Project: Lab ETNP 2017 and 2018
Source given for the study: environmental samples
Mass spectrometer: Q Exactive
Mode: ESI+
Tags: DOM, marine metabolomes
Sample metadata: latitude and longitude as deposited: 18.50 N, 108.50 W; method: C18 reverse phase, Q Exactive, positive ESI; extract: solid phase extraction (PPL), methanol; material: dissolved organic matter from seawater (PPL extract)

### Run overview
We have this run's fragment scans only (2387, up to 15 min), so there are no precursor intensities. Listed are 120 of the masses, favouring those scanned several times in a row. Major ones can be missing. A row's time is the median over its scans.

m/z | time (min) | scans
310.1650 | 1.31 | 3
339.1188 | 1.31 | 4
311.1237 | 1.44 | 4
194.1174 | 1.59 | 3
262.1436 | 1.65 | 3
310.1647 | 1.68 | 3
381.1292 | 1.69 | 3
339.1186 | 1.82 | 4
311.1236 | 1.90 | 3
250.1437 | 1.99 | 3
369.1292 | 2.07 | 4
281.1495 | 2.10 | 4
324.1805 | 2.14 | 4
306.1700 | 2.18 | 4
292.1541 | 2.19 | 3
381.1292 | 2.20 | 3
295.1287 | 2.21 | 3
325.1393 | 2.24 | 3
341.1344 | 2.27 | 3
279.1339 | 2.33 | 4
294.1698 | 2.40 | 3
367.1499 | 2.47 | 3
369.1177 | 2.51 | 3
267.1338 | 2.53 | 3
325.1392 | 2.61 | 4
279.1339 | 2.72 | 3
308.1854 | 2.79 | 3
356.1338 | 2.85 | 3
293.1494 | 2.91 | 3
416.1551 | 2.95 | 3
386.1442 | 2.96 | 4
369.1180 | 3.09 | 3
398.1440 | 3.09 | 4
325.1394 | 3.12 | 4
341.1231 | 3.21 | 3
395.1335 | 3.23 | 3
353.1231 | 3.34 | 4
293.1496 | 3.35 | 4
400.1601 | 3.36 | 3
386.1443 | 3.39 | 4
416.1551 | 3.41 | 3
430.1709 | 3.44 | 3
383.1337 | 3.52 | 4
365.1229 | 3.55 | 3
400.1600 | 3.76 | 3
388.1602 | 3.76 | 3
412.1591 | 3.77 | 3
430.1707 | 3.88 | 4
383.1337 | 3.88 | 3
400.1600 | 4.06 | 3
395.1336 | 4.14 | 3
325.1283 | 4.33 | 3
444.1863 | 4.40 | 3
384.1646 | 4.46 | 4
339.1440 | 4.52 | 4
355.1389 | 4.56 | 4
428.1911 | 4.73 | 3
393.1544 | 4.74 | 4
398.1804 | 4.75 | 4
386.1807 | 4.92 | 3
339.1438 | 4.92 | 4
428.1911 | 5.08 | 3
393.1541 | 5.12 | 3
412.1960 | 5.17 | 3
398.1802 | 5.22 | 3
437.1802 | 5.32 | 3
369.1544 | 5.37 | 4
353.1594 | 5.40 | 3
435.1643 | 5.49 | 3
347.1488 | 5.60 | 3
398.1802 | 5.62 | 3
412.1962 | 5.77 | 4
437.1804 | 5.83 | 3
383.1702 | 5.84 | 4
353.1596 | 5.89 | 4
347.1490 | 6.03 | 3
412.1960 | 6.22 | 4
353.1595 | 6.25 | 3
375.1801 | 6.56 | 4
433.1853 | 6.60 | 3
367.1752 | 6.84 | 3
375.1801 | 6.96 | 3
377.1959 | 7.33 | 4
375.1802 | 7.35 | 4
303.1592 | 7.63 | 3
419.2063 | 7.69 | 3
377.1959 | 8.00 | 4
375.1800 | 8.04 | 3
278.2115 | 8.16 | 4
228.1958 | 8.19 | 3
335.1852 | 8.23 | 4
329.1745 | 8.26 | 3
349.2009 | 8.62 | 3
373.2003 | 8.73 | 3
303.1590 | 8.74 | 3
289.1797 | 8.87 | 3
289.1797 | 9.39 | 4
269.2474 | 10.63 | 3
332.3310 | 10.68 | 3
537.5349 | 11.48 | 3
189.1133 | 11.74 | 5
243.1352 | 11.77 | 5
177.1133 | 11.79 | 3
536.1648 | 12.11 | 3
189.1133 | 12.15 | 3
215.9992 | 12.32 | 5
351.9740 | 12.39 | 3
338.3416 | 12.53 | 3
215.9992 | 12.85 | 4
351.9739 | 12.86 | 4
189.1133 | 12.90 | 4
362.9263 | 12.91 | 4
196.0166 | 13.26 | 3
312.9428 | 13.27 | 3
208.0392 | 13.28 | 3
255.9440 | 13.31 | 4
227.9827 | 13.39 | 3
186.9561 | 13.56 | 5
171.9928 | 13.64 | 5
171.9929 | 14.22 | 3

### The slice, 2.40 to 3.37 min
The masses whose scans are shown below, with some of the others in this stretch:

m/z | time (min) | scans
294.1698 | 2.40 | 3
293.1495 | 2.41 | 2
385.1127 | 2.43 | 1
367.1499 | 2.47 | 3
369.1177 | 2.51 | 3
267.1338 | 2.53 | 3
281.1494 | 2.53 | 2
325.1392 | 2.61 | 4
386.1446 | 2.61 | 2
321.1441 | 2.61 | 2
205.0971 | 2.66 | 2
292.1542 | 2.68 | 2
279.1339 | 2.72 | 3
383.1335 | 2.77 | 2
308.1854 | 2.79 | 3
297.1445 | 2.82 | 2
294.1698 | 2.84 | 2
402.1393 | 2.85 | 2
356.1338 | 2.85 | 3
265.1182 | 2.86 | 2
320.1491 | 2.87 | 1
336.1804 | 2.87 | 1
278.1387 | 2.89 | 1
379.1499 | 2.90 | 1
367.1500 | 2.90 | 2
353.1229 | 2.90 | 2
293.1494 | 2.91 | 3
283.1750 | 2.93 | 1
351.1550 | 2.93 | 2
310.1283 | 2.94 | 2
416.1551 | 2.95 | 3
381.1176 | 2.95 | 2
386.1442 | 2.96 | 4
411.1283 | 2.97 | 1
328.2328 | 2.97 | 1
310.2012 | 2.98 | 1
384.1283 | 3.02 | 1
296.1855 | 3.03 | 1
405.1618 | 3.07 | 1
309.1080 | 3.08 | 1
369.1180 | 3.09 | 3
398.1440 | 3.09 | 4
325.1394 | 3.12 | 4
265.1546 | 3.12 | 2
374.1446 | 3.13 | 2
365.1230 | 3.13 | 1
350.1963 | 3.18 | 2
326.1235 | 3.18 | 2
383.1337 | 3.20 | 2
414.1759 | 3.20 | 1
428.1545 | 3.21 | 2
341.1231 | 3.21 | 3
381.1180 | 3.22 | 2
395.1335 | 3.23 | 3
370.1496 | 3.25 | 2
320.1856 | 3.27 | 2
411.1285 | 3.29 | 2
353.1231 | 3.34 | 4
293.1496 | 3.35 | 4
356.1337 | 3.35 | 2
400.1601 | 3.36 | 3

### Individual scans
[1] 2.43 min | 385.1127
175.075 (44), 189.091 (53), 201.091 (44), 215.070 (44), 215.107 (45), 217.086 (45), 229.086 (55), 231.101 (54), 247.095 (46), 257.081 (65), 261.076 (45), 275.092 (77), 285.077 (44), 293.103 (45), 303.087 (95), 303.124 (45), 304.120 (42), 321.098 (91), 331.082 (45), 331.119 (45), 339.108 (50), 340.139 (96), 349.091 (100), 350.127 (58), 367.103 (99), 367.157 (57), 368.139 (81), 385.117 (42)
Assigned product ions: 367.103 C17H19O9+, 349.091 C17H17O8+, 303.087 C16H15O6+. The ion is C17H21O10+. Confidence 0.91.

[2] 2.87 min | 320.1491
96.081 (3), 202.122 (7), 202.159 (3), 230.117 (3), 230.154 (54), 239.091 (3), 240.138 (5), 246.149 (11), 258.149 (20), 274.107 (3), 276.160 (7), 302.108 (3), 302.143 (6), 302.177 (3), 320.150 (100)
Mass differences fit CO2 to 276.160, C2H2O3 to 246.149. C17H22NO5+; most likely C17H21NO5 as [M+H]+. No structure assigned. Confidence 0.88.

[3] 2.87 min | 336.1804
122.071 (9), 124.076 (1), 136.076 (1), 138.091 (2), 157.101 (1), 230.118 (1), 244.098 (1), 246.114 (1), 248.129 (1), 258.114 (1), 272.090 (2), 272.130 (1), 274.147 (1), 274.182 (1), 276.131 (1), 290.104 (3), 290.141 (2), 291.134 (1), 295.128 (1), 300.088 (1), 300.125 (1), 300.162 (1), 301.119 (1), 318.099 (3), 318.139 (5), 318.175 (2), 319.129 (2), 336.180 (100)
Tentative composition C18H26NO5+. This scan alone may not settle the call.

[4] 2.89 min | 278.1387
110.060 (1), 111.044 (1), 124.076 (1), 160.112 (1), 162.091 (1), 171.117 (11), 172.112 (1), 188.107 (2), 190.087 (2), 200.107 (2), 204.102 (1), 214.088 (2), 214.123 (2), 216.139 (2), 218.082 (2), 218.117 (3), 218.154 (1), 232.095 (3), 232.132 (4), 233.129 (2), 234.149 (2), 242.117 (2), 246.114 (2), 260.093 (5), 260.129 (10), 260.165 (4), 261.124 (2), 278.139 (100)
Mass differences fit H2O to 260.129, CO2 to 234.149, C2H4O2 to 218.117, CH2O2 + H2O to 214.123. Tentative composition C15H20NO4+. Confidence 0.83.

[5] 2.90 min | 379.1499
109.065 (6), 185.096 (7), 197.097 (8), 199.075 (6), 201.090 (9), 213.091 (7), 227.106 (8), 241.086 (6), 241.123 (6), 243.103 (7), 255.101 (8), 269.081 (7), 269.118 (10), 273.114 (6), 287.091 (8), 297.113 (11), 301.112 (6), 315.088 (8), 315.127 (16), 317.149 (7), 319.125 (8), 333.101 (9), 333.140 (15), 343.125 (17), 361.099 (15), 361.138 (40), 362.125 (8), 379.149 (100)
Mass differences fit NH3 to 362.125. Tentative composition C18H23N2O7+. This scan alone may not settle the call. Confidence 0.88.

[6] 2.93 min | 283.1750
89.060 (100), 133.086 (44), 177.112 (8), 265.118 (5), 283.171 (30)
Assigned product ions: 177.112 C8H17O4+, 133.086 C6H13O3+, 89.060 C4H9O2+. Likely Hexaethylene glycol, OCCOCCOCCOCCOCCOCCO (C12H26O7, [M+H]+). Confidence 0.83. Likely class: Organooxygen compounds.
Possible structures for C12H26O7 [M+H]+ (probability): Hexaethylene glycol, OCCOCCOCCOCCOCCOCCO 83% | not listed 17%

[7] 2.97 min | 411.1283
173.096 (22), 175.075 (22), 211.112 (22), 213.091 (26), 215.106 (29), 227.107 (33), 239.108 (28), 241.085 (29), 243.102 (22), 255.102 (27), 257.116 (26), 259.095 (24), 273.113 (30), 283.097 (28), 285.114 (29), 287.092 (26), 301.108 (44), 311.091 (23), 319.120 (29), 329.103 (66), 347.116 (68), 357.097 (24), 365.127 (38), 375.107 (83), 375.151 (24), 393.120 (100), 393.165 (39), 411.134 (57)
Mass differences fit 2 H2O to 375.107, 3 H2O to 357.097. No confident formula. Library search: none.

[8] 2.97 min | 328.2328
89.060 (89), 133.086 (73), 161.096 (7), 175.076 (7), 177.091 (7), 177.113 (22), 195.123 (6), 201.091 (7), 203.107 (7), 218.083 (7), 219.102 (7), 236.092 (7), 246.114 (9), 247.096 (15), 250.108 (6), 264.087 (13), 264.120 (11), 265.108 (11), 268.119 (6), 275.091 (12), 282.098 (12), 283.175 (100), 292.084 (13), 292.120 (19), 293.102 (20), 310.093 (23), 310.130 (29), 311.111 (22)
Mass differences fit C2H7N to 283.175. Tentative composition C14H34NO7+. Confidence 0.58.
Possible structures for C14H30O7 [M+NH4]+ (probability): CCOCCOCCOCCOCCOCCOCCO 15% | CCC(O)COCCOCCOCCOCCOCCO 4% | not listed 81%

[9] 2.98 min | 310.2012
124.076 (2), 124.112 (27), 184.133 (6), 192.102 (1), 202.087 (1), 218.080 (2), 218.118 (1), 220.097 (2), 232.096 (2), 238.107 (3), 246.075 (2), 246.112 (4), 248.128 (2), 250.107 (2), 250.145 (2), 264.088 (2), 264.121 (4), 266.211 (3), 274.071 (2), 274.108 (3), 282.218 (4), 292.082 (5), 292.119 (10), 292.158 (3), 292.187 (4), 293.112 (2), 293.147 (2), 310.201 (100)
Mass differences fit CO2 to 266.211. Tentative composition C17H28NO4+. This scan alone may not settle the call. Confidence 0.74.

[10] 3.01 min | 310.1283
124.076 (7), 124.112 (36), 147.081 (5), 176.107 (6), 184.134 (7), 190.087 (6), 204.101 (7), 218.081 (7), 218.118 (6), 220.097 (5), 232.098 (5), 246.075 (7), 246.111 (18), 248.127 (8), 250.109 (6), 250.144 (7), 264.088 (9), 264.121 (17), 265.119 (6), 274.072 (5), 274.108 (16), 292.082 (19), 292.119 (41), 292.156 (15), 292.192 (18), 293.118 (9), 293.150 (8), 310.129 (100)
Mass differences fit 2 H2O to 274.108, CH2O2 + H2O to 246.111. C15H20NO6+; most likely C15H19NO6 as [M+H]+. No structure assigned.

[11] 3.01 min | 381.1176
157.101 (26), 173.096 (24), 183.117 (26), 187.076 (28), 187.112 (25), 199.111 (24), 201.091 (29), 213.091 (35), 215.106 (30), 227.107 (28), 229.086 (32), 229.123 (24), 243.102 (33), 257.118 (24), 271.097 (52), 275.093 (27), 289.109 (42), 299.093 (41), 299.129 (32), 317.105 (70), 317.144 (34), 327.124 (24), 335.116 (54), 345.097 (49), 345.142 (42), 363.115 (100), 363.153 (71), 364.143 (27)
Mass differences fit 2 H2O to 345.097. Tentative composition C18H21O9+. May be an in-source fragment. Confidence 0.85.

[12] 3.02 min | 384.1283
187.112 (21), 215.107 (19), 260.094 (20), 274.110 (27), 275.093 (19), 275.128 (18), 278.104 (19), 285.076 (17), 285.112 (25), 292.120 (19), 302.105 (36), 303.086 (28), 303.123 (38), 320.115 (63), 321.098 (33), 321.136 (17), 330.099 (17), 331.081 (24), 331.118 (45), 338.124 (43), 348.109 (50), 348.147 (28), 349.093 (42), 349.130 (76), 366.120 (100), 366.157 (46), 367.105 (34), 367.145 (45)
Mass differences fit CH2O2 to 338.124. Tentative composition C17H22NO9+.

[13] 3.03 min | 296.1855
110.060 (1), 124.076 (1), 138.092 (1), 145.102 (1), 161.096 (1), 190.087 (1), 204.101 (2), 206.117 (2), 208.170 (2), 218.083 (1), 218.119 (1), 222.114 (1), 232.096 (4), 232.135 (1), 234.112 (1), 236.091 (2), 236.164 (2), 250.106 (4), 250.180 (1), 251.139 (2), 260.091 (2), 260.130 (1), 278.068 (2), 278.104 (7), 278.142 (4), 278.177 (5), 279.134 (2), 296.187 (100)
Mass differences fit CH2O2 to 250.180, C2H4O2 to 236.164. Fragment formulas: 250.180 C15H24NO2+, 236.164 C14H22NO2+, 234.112 C13H16NO3+, 208.170 C13H22NO+, 206.117 C12H16NO2+, 161.096 C11H13O+. Tentative composition C16H26NO4+.

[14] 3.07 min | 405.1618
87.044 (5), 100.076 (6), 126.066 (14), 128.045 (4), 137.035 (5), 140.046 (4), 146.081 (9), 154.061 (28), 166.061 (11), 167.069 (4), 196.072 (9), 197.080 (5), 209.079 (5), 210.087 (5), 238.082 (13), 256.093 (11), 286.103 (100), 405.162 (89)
Small ions: 154.061 C6H8N3O2+, 146.081 C6H12NO3+, 126.066 C5H8N3O+, 100.076 C5H10NO+. Ranked ion formulas (unconfirmed): C15H25N4O9+ 0.36. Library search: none.

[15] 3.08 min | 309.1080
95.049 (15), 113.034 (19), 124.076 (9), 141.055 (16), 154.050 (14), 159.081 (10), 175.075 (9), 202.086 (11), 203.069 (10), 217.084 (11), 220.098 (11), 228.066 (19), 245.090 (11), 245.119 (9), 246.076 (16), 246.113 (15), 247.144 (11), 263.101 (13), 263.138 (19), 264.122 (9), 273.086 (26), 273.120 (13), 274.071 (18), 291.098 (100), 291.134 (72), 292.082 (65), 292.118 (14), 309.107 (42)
Mass differences fit NH3 to 292.082, H2O to 291.098, H2O + NH3 to 274.071, 2 H2O to 273.086. Tentative composition C14H17N2O6+. Confidence 0.89.

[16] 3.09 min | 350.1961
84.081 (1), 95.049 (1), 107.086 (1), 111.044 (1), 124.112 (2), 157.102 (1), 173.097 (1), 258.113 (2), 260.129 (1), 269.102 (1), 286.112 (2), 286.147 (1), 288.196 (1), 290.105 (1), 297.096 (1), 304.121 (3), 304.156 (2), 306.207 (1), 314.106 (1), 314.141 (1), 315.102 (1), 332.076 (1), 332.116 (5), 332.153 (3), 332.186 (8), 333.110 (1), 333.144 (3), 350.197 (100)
Mass differences fit H2O to 332.186, CO2 to 306.207. Tentative composition C19H28NO5+. This scan alone may not settle the call.

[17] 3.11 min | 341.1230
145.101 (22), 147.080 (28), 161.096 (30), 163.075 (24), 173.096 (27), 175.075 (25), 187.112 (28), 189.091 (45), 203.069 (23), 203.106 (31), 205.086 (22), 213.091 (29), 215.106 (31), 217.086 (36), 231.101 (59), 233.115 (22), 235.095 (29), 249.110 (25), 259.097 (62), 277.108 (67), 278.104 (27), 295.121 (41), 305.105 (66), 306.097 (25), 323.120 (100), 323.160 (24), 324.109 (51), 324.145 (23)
Assigned ions: 259.097 C15H15O4+, 231.101 C14H15O3+, 189.091 C12H13O2+. C16H21O8+; most likely C16H20O8 as [M+H]+. No structure assigned.

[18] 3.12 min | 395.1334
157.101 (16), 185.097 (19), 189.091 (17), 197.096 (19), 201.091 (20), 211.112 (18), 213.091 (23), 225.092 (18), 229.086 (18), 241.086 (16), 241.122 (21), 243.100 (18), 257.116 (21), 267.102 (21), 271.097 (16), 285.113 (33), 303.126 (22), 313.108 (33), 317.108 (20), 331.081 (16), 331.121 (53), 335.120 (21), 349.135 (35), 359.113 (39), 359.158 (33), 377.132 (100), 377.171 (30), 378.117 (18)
Mass differences fit 2 H2O to 359.113. Small ions: 157.101 C12H13+. No confident formula. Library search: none.

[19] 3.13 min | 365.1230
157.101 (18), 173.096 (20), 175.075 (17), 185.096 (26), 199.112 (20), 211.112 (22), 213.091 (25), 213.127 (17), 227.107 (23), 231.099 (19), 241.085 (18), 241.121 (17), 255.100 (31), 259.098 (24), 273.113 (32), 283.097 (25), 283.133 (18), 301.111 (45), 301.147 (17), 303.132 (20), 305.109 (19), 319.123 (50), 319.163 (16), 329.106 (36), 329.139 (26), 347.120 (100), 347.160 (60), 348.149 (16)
Small ions: 157.101 C12H13+. No confident formula. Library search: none.

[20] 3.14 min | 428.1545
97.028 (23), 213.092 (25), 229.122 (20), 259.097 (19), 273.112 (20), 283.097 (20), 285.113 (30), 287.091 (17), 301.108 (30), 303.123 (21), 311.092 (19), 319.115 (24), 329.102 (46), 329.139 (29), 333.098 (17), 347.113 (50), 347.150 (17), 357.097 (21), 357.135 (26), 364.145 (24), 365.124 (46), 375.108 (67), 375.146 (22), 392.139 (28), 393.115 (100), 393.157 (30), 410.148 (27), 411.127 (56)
Mass differences fit NH3 to 411.127. C19H26NO10+; most likely C19H22O10 as [M+NH4]+. No structure assigned. Confidence 0.89.

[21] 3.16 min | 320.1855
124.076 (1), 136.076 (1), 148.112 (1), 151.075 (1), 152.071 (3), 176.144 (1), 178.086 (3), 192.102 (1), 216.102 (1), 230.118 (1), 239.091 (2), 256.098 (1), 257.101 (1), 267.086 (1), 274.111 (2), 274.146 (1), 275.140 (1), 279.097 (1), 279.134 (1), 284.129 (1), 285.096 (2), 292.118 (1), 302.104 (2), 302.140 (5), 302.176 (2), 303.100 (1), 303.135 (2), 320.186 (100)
Mass differences fit H2O to 302.176. Tentative composition C18H26NO4+. This scan alone may not settle the call.

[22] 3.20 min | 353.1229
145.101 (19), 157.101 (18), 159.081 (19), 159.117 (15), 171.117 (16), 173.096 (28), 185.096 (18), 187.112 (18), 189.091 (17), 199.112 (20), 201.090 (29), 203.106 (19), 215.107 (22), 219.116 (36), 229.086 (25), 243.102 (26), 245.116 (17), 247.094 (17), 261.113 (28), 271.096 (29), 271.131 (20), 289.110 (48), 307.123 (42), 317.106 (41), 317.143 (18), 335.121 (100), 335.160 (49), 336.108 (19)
Assigned ions: 271.096 C16H15O4+, 243.102 C15H15O3+, 229.086 C14H13O3+, 173.096 C12H13O+. Tentative composition C17H21O8+.

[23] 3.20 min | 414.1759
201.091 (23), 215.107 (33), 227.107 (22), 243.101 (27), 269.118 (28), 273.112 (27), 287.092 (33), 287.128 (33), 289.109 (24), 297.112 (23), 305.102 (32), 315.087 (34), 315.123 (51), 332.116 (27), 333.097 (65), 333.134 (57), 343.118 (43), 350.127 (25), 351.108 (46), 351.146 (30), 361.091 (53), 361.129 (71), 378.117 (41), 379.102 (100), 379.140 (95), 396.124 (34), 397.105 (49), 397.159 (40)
The ion is C19H28NO9+. Confidence 1.00.

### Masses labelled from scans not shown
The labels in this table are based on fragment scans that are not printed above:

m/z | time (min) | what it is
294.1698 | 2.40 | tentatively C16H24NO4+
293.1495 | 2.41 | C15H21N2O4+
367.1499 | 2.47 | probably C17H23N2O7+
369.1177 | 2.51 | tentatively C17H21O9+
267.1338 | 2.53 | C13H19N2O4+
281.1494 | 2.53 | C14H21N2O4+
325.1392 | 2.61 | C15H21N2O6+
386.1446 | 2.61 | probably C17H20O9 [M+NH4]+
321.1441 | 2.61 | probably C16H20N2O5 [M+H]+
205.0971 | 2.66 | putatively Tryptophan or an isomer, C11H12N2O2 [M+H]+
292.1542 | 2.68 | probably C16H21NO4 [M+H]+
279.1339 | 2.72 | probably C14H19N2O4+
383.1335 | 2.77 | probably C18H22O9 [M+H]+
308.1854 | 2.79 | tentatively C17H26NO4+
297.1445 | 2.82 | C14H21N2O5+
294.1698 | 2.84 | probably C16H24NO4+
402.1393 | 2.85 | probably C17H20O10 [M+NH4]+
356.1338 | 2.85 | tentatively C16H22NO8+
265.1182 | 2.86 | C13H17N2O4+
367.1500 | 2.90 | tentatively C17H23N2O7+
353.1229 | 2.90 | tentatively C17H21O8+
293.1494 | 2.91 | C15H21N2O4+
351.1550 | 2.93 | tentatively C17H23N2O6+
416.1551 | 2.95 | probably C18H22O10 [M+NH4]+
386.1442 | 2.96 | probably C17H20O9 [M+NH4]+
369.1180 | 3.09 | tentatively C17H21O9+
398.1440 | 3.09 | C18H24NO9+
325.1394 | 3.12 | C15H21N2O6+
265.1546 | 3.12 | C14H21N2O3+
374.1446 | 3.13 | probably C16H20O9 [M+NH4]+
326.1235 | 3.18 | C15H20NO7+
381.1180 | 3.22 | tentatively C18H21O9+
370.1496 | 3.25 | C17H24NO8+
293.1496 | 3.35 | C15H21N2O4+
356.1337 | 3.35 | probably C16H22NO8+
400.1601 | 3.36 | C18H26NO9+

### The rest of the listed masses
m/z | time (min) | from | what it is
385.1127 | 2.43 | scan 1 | C17H21O10+
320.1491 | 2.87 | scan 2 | probably C17H21NO5 [M+H]+
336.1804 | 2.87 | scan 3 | tentatively C18H26NO5+
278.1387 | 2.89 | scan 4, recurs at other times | tentatively C15H20NO4+ (perhaps background, or a peak's tail)
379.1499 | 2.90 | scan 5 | tentatively C18H23N2O7+
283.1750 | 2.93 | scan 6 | likely Hexaethylene glycol, C12H26O7 [M+H]+, usually a lab contaminant
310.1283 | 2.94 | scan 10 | probably C15H19NO6 [M+H]+
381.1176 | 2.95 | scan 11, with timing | probably [M+H-H2O]+ of the molecule that gives 416.1551 (C18H22O10)
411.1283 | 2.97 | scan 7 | unknown
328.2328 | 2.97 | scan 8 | tentatively C14H34NO7+
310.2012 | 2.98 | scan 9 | tentatively C17H28NO4+
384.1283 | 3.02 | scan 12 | tentatively C17H22NO9+
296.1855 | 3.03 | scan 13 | tentatively C16H26NO4+
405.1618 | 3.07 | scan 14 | unknown
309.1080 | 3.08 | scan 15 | tentatively C14H17N2O6+
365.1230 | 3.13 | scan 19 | unknown
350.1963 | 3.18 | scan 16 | tentatively C19H28NO5+
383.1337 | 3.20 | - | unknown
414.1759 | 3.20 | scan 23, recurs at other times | C19H28NO9+ (perhaps background, or a peak's tail)
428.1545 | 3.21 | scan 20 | probably C19H22O10 [M+NH4]+
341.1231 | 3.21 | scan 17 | probably C16H20O8 [M+H]+
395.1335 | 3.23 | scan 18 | unknown
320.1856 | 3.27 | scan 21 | tentatively C18H26NO4+
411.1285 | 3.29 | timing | probably [M+H]+ of the molecule that gives 428.1545 (C19H22O10)
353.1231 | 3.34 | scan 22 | tentatively C17H21O8+

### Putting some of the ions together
- At 2.95 min, 2 masses probably come from one molecule, C18H22O10: 416.1551 [M+NH4]+ and 381.1176 [M+H-H2O]+.
- At 3.21 min, 2 masses probably come from one molecule, C19H22O10: 428.1545 [M+NH4]+ and 411.1285 [M+H]+.